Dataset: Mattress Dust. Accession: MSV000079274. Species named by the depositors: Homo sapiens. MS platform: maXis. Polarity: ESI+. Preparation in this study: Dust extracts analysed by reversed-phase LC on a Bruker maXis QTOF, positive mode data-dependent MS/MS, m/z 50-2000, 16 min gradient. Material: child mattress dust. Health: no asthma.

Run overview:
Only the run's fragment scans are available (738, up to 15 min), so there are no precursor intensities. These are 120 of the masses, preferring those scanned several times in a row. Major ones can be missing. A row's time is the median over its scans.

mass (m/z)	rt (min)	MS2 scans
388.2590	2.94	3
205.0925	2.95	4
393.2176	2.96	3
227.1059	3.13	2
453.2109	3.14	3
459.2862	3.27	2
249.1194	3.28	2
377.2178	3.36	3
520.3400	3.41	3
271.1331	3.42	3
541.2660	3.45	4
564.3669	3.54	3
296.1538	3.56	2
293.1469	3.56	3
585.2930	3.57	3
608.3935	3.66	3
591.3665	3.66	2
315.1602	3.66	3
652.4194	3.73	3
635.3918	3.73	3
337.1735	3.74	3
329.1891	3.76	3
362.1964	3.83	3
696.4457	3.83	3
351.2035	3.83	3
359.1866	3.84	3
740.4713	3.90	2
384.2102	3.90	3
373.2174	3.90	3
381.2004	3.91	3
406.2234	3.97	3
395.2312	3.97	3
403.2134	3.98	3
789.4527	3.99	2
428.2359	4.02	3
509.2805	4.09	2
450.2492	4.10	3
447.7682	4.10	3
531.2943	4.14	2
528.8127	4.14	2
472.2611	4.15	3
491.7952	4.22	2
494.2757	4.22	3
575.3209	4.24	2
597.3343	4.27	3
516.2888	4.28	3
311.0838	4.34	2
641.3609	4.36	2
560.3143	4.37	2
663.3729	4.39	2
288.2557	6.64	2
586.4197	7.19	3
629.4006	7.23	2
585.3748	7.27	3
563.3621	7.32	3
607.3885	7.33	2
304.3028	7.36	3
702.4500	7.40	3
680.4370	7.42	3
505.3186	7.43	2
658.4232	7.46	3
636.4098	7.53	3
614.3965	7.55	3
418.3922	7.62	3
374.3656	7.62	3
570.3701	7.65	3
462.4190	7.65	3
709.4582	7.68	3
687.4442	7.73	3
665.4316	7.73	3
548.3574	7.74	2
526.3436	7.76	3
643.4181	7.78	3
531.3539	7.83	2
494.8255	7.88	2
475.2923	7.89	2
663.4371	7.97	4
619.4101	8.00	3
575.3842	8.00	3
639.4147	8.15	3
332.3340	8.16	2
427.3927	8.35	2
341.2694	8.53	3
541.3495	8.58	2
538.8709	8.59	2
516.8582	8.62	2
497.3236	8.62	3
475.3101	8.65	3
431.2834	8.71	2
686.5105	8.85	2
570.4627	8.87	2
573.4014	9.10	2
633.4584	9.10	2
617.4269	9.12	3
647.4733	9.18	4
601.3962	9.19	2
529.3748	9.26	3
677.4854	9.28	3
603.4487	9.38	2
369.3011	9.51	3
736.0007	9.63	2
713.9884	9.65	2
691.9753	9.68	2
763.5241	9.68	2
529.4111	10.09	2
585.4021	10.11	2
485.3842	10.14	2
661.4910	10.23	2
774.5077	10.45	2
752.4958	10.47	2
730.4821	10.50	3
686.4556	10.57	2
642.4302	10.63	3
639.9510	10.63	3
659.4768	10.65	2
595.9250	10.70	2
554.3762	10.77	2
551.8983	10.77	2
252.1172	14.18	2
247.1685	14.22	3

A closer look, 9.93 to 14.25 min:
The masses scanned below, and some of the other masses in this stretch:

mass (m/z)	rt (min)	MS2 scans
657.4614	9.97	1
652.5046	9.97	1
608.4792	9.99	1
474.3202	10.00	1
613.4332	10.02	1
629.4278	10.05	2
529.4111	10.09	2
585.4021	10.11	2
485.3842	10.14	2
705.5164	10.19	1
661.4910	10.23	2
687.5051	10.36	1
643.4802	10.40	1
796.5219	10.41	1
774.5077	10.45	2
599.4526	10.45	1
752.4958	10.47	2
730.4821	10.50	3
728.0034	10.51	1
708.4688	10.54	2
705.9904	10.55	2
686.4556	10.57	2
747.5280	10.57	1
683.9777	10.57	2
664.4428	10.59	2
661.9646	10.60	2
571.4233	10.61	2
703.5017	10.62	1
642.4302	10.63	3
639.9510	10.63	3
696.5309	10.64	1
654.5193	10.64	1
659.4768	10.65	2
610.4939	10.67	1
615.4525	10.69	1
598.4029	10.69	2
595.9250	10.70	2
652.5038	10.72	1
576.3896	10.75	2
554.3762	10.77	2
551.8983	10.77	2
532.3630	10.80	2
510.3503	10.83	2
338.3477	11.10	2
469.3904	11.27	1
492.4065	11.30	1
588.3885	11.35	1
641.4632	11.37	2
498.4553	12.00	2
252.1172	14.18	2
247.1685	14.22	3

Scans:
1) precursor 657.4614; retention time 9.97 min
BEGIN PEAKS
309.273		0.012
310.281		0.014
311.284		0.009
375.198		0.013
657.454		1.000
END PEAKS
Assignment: Composition C34H66NaO10+; not identified further. This ion alone may not settle the call.
Annotated peaks:
m/z 657.454 C34H66NaO10+ precursor
m/z 309.273 C18H38NaO2+

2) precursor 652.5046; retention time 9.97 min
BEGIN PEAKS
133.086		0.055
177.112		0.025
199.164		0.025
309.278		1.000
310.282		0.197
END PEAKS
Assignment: [M+NH4]+ of C34H66O10; a weak lead is CCCCCCCCC=CCCCCCCCC(=O)OCCOCCOCCOCCOCCOCCOCCOCCO or something close to it. Likely class: Fatty Acyls.
Annotated peaks:
m/z 309.278 C20H37O2+

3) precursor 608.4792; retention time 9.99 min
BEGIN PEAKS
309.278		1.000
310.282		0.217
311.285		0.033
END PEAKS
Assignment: Ion formula probably C32H66NO9+. A better scan would help confirm this.
Annotated peaks:
m/z 309.278 C20H37O2+

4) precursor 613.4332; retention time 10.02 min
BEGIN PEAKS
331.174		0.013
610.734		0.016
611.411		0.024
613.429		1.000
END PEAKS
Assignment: Ion formula probably C32H62NaO9+. This ion alone may not settle the call.

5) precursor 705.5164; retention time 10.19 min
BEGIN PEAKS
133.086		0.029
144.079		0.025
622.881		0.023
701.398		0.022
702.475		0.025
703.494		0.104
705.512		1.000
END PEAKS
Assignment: Ion formula probably C36H74NaO11+. This ion alone may not settle the call.

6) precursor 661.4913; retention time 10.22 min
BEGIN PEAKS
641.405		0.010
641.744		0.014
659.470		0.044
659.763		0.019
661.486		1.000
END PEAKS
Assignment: Composition C34H70NaO10+; not identified further. This ion alone may not settle the call.

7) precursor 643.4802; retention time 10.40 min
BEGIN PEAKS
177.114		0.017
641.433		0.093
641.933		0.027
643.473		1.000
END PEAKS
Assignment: Ion formula probably C34H68NaO9+. This ion alone may not settle the call.

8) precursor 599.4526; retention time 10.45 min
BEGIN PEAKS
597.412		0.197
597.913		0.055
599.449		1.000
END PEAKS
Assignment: Ion formula probably C32H64NaO8+. This ion alone may not settle the call.

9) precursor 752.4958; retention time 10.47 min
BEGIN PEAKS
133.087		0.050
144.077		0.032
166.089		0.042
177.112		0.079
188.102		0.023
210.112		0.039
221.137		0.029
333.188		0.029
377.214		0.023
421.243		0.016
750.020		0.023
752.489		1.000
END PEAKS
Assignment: Formula candidates: C38H74NO11S+, score 0.13.

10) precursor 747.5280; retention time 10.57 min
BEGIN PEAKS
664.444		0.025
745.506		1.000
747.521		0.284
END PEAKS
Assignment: Ion formula probably C38H76NaO12+. This ion alone may not settle the call.

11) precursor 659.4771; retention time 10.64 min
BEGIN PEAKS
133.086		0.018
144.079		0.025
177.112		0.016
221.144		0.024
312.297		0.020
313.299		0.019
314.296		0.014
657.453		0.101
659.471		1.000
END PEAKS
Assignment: Ion formula probably C34H68NaO10+. A better scan would help confirm this.

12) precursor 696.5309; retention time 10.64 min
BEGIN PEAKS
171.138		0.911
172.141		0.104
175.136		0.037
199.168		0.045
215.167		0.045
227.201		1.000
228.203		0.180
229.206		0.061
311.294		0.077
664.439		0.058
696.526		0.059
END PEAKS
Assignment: [M+NH4]+ of C36H70O11; a weak lead is CCCCCCCCCCCC(=O)OCCOCCOCCOCCOCCOCCOCCOCCOC(=O)CCCCCCC or something close to it. Likely class: Fatty Acyls.
Annotated peaks:
m/z 696.526 C36H74NO11+ precursor
m/z 311.294 C20H39O2+
m/z 227.201 C14H27O2+
m/z 199.168 C12H23O2+
m/z 171.138 C10H19O2+

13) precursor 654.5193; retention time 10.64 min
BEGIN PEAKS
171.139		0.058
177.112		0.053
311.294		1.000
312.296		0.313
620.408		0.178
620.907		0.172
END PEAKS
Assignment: [M+NH4]+ of C34H68O10; probably CCCCCCCCCCCCCCCCCC(=O)OCCOCCOCCOCCOCCOCCOCCOCCO or a near isomer. Likely class: Fatty Acyls.
Annotated peaks:
m/z 311.294 C20H39O2+
m/z 171.139 C10H19O2+

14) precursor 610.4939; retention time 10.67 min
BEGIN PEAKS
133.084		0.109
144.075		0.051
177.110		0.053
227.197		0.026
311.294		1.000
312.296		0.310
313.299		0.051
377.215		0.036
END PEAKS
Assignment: [M+NH4]+ of C32H64O9; a weak lead is CCCCCCCCCCCCCCCCCC(=O)OCCOCCOCCOCCOCCOCCOCCO or something close to it. Likely class: Fatty Acyls.
Annotated peaks:
m/z 311.294 C20H39O2+

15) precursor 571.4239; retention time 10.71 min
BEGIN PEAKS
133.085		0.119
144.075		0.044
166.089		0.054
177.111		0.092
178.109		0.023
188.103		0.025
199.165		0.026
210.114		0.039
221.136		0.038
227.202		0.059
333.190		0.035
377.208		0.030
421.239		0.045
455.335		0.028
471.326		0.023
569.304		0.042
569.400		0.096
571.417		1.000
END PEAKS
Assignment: [M+Na]+ of C30H60O8; a weak lead is CCCCCCCCCCCCCCCCCC(=O)OCCOCCOCCOCCOCCOCCO or something close to it. This ion alone may not settle the call.
Annotated peaks:
m/z 571.417 C30H60NaO8+ precursor
m/z 471.326 C24H48NaO7+ loss of C6H12O
m/z 455.335 C24H48NaO6+ loss of C6H12O2
m/z 227.202 C14H27O2+

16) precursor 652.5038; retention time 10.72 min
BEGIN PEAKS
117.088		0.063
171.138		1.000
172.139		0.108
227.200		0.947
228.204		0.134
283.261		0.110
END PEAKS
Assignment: [M+NH4]+ of C34H66O10; a weak lead is CCCCCCCCCCCC(=O)OCCOCCOCCOCCOCCOCCOCCOC(=O)CCCCCCC or something close to it. Likely class: Fatty Acyls.
Annotated peaks:
m/z 283.261 C18H35O2+
m/z 227.200 C14H27O2+
m/z 171.138 C10H19O2+

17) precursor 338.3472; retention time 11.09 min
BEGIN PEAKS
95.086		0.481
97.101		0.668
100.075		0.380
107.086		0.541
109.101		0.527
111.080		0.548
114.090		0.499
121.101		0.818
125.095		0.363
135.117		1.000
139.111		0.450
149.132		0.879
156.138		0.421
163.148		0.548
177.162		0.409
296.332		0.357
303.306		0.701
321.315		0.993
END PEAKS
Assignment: By mass alone: 97.101 C7H13+.

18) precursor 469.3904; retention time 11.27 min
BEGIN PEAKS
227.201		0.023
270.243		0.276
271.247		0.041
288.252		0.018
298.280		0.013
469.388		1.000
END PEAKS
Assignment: Ion formula probably C26H54NaO5+. This ion alone may not settle the call.

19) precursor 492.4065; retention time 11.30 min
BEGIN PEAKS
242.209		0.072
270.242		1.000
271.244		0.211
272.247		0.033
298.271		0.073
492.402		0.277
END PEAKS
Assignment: [M+Na]+ of C28H55NO4; a weak lead is 2-[dodecanoyl(2-hydroxyethyl)amino]ethyl dodecanoate, CCCCCCCCCCCC(=O)OCCN(CCO)C(=O)CCCCCCCCCCC or something close to it.
Annotated peaks:
m/z 492.402 C28H55NNaO4+ precursor
m/z 298.271 C18H36NO2+ loss of C10H19NaO2
m/z 270.242 C16H32NO2+
m/z 242.209 C14H28NO2+

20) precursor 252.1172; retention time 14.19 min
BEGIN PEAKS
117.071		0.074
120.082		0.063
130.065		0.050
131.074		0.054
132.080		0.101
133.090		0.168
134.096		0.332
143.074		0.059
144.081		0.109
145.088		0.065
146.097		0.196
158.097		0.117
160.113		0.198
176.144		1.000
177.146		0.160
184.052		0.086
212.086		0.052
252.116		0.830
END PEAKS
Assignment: Formula candidates: C12H18N3OS+, score 0.33.

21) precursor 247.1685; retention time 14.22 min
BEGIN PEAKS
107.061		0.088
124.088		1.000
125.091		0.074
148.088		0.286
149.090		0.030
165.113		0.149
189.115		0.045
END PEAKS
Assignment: Ion formula probably C12H19N6+.
Annotated peaks:
m/z 189.115 C10H13N4+ loss of C2H6N2
m/z 165.113 C8H13N4+ loss of C4H6N2
m/z 148.088 C8H10N3+ loss of C4H9N3
m/z 124.088 C6H10N3+ loss of C6H9N3
m/z 107.061 C6H7N2+ loss of C6H12N4

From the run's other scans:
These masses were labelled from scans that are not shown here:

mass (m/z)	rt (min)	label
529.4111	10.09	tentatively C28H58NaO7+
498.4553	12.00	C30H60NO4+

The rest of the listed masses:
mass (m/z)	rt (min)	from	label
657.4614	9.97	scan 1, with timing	probably [M+Na]+ of the molecule that gives 652.5046 (C34H66O10), usually a lab contaminant
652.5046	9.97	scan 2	tentatively CCCCCCCCC=CCCCCCCCC(=O)OCCOCCOCCOCCOCCOCCOCCOCCO or an isomer, C34H66O10 [M+NH4]+, usually a lab contaminant
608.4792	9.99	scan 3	tentatively C32H66NO9+
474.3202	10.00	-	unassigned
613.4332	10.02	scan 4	tentatively C32H62NaO9+
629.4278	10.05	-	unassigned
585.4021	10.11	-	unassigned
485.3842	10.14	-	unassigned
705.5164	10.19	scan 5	tentatively C36H74NaO11+
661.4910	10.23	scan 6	probably C34H70NaO10+
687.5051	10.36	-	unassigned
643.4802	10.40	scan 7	tentatively C34H68NaO9+
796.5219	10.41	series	likely an ethoxylated polymer, in a series 44.026 Da apart in neutral mass
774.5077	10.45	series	likely an ethoxylated polymer, in a series 44.026 Da apart in neutral mass
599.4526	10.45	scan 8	tentatively C32H64NaO8+
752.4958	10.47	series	likely an ethoxylated polymer, in a series 44.026 Da apart in neutral mass
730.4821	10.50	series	likely an ethoxylated polymer, in a series 44.026 Da apart in neutral mass
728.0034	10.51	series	likely an ethoxylated polymer, in a series 44.026 Da apart in neutral mass
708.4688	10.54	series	likely an ethoxylated polymer, in a series 44.026 Da apart in neutral mass
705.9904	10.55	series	likely an ethoxylated polymer, in a series 44.026 Da apart in neutral mass
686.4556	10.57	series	likely an ethoxylated polymer, in a series 44.026 Da apart in neutral mass
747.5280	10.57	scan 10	tentatively C38H76NaO12+
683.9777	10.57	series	likely an ethoxylated polymer, in a series 44.026 Da apart in neutral mass
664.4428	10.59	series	likely an ethoxylated polymer, in a series 44.026 Da apart in neutral mass
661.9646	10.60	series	likely an ethoxylated polymer, in a series 44.026 Da apart in neutral mass
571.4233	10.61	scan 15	tentatively CCCCCCCCCCCCCCCCCC(=O)OCCOCCOCCOCCOCCOCCO or an isomer, C30H60O8 [M+Na]+, usually a lab contaminant
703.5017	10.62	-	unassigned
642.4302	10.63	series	likely an ethoxylated polymer, in a series 44.026 Da apart in neutral mass
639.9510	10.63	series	likely an ethoxylated polymer, in a series 44.026 Da apart in neutral mass
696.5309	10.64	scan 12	tentatively CCCCCCCCCCCC(=O)OCCOCCOCCOCCOCCOCCOCCOCCOC(=O)CCCCCCC or an isomer, C36H70O11 [M+NH4]+, usually a lab contaminant
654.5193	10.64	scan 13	likely CCCCCCCCCCCCCCCCCC(=O)OCCOCCOCCOCCOCCOCCOCCOCCO or an isomer, C34H68O10 [M+NH4]+, usually a lab contaminant
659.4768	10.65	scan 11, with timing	probably [M+Na]+ of the molecule that gives 654.5193 (C34H68O10), usually a lab contaminant
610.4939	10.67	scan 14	tentatively CCCCCCCCCCCCCCCCCC(=O)OCCOCCOCCOCCOCCOCCOCCO or an isomer, C32H64O9 [M+NH4]+, usually a lab contaminant
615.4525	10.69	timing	probably [M+Na]+ of the molecule that gives 610.4939 (tentatively CCCCCCCCCCCCCCCCCC(=O)OCCOCCOCCOCCOCCOCCOCCO or an isomer), usually a lab contaminant
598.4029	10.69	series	likely an ethoxylated polymer, in a series 44.026 Da apart in neutral mass
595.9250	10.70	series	likely an ethoxylated polymer, in a series 44.026 Da apart in neutral mass
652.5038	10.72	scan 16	tentatively CCCCCCCCCCCC(=O)OCCOCCOCCOCCOCCOCCOCCOC(=O)CCCCCCC or an isomer, C34H66O10 [M+NH4]+, usually a lab contaminant
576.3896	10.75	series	likely an ethoxylated polymer, in a series 44.026 Da apart in neutral mass
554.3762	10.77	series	likely an ethoxylated polymer, in a series 44.026 Da apart in neutral mass
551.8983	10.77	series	likely an ethoxylated polymer, in a series 44.026 Da apart in neutral mass
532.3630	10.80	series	likely an ethoxylated polymer, in a series 44.026 Da apart in neutral mass
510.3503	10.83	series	likely an ethoxylated polymer, in a series 44.026 Da apart in neutral mass
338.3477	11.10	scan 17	unassigned
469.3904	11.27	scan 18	tentatively C26H54NaO5+
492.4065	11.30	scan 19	tentatively 2-[dodecanoyl(2-hydroxyethyl)amino]ethyl dodecanoate or an isomer, C28H55NO4 [M+Na]+, usually a lab contaminant
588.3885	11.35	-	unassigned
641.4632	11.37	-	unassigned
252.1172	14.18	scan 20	unassigned
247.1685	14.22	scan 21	tentatively C12H19N6+

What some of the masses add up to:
- At 9.97 min, 2 masses probably come from one molecule, tentatively CCCCCCCCC=CCCCCCCCC(=O)OCCOCCOCCOCCOCCOCCOCCOCCO or an isomer (C34H66O10), usually a lab contaminant: 652.5046 [M+NH4]+ and 657.4614 [M+Na]+.
- At 10.64 min, 2 masses probably come from one molecule, likely CCCCCCCCCCCCCCCCCC(=O)OCCOCCOCCOCCOCCOCCOCCOCCO or an isomer (C34H68O10), usually a lab contaminant: 654.5193 [M+NH4]+ and 659.4768 [M+Na]+.
- At 10.67 min, 2 masses probably come from one molecule, tentatively CCCCCCCCCCCCCCCCCC(=O)OCCOCCOCCOCCOCCOCCOCCO or an isomer (C32H64O9), usually a lab contaminant: 610.4939 [M+NH4]+ and 615.4525 [M+Na]+.